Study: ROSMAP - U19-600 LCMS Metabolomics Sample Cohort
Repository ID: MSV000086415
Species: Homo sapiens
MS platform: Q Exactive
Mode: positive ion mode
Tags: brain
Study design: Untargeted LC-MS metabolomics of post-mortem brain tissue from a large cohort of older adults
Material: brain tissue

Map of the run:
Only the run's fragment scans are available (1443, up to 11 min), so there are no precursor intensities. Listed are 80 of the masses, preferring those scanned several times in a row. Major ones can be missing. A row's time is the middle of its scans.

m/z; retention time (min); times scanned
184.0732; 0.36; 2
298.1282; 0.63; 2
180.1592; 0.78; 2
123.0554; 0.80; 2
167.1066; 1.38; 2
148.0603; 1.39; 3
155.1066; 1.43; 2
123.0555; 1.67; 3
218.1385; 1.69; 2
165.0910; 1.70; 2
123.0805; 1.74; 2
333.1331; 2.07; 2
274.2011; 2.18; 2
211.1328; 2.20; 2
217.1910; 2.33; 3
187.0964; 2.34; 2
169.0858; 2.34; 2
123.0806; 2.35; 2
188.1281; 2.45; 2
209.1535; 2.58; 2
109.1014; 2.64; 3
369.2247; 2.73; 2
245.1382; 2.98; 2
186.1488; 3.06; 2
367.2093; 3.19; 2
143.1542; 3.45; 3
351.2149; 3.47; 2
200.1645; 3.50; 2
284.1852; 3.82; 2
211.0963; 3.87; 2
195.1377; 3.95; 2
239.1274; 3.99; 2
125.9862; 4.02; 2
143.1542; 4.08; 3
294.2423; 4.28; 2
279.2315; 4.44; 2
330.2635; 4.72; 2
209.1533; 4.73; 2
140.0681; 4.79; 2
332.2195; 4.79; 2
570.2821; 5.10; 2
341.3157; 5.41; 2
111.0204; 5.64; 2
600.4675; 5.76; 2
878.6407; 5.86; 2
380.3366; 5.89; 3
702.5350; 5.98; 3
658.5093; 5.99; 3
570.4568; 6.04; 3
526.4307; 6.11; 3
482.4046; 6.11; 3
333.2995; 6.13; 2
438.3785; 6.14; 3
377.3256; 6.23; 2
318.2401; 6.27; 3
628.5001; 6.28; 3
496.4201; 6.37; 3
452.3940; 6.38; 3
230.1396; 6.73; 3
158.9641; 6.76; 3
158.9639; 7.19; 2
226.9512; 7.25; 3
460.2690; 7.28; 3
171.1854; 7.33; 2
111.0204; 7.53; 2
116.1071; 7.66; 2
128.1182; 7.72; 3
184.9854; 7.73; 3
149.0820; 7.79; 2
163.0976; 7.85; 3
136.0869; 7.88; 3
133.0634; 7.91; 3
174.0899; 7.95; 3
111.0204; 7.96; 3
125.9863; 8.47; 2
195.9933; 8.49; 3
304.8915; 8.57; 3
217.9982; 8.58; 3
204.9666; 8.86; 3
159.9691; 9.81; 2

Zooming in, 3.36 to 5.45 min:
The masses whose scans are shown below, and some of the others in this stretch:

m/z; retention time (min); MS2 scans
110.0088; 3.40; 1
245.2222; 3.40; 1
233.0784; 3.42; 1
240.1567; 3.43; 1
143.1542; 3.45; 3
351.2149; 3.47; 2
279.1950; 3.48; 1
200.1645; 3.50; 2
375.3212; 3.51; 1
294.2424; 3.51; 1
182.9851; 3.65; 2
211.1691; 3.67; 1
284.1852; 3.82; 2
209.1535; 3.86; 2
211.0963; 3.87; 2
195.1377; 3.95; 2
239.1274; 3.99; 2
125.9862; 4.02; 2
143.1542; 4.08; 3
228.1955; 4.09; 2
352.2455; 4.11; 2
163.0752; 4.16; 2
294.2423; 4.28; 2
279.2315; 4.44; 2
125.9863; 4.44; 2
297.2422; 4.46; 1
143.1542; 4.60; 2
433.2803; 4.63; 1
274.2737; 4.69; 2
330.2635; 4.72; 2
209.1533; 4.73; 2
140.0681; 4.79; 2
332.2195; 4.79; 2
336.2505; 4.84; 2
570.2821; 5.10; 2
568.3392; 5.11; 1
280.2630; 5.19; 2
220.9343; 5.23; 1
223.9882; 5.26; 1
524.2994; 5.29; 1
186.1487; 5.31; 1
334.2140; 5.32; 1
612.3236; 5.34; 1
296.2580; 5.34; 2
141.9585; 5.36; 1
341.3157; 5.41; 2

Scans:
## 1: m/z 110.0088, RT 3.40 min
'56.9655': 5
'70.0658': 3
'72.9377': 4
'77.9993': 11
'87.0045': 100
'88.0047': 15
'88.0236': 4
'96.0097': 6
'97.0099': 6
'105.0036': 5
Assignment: Probably not a sample metabolite as such: magnesium adduct ion, MgC3H4NO2+. Confidence 0.94.

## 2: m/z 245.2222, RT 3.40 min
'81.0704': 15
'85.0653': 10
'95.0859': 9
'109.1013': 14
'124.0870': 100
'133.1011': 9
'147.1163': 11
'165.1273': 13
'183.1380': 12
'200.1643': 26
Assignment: Losses from the precursor: C2H7N to 200.1643. Low-mass fragments fit 109.1013 C8H13+, 85.0653 C5H9O+. No formula scored well. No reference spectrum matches.

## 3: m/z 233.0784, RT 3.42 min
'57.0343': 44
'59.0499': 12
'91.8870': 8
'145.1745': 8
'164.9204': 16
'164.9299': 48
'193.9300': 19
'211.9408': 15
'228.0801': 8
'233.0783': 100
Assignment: Composition C11H14NaO4+; not identified further. This scan alone may not settle the call.

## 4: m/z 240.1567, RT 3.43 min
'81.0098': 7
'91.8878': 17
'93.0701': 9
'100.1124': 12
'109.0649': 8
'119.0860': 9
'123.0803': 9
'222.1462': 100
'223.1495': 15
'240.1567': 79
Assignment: Losses from the precursor: H2O to 222.1462. Low-mass fragments fit 100.1124 C6H14N+. Candidate ion formulas, none certain: C11H23NNaO3+ 0.21. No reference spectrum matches.

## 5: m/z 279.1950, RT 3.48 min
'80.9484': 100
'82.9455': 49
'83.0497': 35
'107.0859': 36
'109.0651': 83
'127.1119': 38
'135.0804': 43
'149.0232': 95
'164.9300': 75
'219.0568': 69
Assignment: Ion formula probably C17H27O3+. This scan alone may not settle the call.

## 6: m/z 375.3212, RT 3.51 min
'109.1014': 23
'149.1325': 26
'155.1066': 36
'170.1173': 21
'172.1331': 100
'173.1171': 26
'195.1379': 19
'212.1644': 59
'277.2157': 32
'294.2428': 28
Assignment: Candidate ion formulas, none certain: C20H43N2O4+ 0.55. Assuming C20H43N2O4+: assigned product ions: 294.2428 C18H32NO2+, 195.1379 C12H19O2+, 173.1171 C9H17O3+, 172.1331 C9H18NO2+, 170.1173 C9H16NO2+, 155.1066 C9H15O2+, 149.1325 C11H17+, 109.1014 C8H13+. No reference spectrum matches.

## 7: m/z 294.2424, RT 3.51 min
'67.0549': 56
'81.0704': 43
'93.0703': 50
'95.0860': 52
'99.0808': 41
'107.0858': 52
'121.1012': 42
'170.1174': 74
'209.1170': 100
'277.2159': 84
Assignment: Composition C18H32NO2+; not identified further. Confidence 0.97.
Annotated peaks:
  m/z 277.2159 C18H29O2+ loss of NH3
  m/z 170.1174 C9H16NO2+
  m/z 121.1012 C9H13+
  m/z 107.0858 C8H11+
  m/z 99.0808 C6H11O+
  m/z 95.0860 C7H11+
  m/z 93.0703 C7H9+
  m/z 81.0704 C6H9+
  m/z 67.0549 C5H7+

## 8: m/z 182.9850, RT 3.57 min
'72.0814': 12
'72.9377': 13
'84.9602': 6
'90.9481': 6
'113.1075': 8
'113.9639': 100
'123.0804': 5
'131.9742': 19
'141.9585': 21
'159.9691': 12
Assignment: Likely inorganic or metal-containing ion. Confidence 0.80.

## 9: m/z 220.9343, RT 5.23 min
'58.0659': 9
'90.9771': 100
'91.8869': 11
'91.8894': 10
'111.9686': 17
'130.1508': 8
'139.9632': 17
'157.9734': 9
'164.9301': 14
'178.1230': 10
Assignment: Likely inorganic or metal-containing ion. Confidence 0.80.

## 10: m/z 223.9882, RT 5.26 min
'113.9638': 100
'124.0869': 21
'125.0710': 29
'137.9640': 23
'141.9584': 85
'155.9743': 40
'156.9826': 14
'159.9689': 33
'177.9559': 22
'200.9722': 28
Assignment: Likely inorganic or metal-containing ion. Confidence 0.80.

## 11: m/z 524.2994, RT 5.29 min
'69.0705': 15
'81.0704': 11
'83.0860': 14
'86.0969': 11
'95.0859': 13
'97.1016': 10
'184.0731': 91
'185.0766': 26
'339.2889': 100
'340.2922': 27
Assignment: Likely formula C24H46NO9P ([M+H]+, ion C24H47NO9P+). Confidence 0.91. Likely class: Glycerophospholipids.
Annotated peaks:
  m/z 339.2889 C21H39O3+
  m/z 184.0731 C5H15NO4P+
  m/z 97.1016 C7H13+
  m/z 95.0859 C7H11+
  m/z 86.0969 C5H12N+
  m/z 83.0860 C6H11+
  m/z 81.0704 C6H9+
  m/z 69.0705 C5H9+

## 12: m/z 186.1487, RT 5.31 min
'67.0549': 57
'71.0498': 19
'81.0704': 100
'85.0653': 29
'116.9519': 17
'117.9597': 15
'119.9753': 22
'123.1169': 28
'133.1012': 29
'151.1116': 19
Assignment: Likely formula C10H16O2 ([M+NH4]+, ion C10H20NO2+). Confidence 0.79.
Annotated peaks:
  m/z 151.1116 C10H15O+ loss of H2O + NH3
  m/z 133.1012 C10H13+ loss of 2 H2O + NH3
  m/z 123.1169 C9H15+ loss of CH5NO2
  m/z 85.0653 C5H9O+
  m/z 81.0704 C6H9+
  m/z 71.0498 C4H7O+
  m/z 67.0549 C5H7+

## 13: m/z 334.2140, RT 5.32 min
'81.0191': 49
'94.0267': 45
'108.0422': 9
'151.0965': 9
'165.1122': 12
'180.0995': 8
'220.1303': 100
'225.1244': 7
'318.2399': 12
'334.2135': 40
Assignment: Ion formula probably C18H33KNO2+. This ion alone may not settle the call. Some main peaks are unassigned, so the spectrum may be mixed.

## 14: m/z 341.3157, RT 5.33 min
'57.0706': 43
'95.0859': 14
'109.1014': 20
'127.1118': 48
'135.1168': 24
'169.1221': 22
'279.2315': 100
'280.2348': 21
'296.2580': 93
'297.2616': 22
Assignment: Ion formula probably C20H41N2O2+. Confidence 0.69.
Annotated peaks:
  m/z 296.2580 C18H34NO2+ loss of C2H7N
  m/z 169.1221 C10H17O2+
  m/z 135.1168 C10H15+
  m/z 127.1118 C8H15O+
  m/z 109.1014 C8H13+
  m/z 95.0859 C7H11+
  m/z 57.0706 C4H9+

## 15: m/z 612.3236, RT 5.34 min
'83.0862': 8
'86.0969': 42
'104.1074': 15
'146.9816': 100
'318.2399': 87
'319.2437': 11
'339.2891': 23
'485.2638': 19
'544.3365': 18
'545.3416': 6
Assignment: Low-mass fragments fit 104.1074 C5H14NO+, 86.0969 C5H12N+. Commonly read as 86.0969 (leucine or isoleucine immonium), though other structures fit. No formula scored well. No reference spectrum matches.

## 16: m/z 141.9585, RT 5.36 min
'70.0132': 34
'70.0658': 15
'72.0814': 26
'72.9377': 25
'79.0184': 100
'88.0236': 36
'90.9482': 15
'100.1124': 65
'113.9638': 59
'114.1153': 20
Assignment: Probably not a sample metabolite as such: iron adduct ion, FeC3H4NO2+. This scan alone may not settle the call. Confidence 0.95.

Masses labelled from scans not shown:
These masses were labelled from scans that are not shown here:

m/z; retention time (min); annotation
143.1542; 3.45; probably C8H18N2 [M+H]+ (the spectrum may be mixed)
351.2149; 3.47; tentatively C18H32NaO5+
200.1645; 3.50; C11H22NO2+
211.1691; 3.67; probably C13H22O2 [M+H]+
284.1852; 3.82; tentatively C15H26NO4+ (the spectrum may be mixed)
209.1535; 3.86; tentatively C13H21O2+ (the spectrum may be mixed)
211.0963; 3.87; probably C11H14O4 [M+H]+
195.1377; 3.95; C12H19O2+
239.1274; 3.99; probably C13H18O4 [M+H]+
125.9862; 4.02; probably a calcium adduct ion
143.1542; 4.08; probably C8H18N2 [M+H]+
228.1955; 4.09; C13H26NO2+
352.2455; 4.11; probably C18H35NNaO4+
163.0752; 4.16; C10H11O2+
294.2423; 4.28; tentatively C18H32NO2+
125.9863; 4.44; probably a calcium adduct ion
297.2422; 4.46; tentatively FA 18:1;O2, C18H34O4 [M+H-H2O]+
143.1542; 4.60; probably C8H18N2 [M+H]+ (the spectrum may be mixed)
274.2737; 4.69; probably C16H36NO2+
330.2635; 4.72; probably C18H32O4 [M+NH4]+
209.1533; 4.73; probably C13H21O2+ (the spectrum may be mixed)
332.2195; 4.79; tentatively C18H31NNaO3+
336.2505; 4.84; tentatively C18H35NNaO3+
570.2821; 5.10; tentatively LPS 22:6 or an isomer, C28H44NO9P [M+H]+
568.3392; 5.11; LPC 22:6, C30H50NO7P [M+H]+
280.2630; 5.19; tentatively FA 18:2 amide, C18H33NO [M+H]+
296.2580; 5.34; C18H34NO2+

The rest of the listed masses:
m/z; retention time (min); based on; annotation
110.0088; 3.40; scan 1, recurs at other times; probably a magnesium adduct ion (perhaps background, or a peak's tail)
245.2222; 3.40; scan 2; not assigned
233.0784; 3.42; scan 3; probably C11H14NaO4+
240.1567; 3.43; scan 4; not assigned
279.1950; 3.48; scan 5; tentatively C17H27O3+
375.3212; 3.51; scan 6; not assigned
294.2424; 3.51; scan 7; C18H32NO2+
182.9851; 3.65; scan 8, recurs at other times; probably an inorganic or metal-containing ion (perhaps background, or a peak's tail)
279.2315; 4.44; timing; probably [M+H-2H2O]+ of the molecule that gives 297.2422 (tentatively FA 18:1;O2)
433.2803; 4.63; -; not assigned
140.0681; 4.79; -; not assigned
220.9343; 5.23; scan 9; probably an inorganic or metal-containing ion
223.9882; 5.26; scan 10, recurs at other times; probably an inorganic or metal-containing ion (perhaps background, or a peak's tail)
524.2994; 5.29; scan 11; probably C24H46NO9P [M+H]+
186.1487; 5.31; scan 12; probably C10H16O2 [M+NH4]+
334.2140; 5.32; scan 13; tentatively C18H33KNO2+ (the spectrum may be mixed)
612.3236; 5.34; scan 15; not assigned
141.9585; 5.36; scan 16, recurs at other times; probably an iron adduct ion (perhaps background, or a peak's tail)
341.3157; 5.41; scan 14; tentatively C20H41N2O2+

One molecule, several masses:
- At 4.46 min, 2 masses probably come from one molecule, tentatively FA 18:1;O2 (C18H34O4): 297.2422 [M+H-H2O]+ and 279.2315 [M+H-2H2O]+.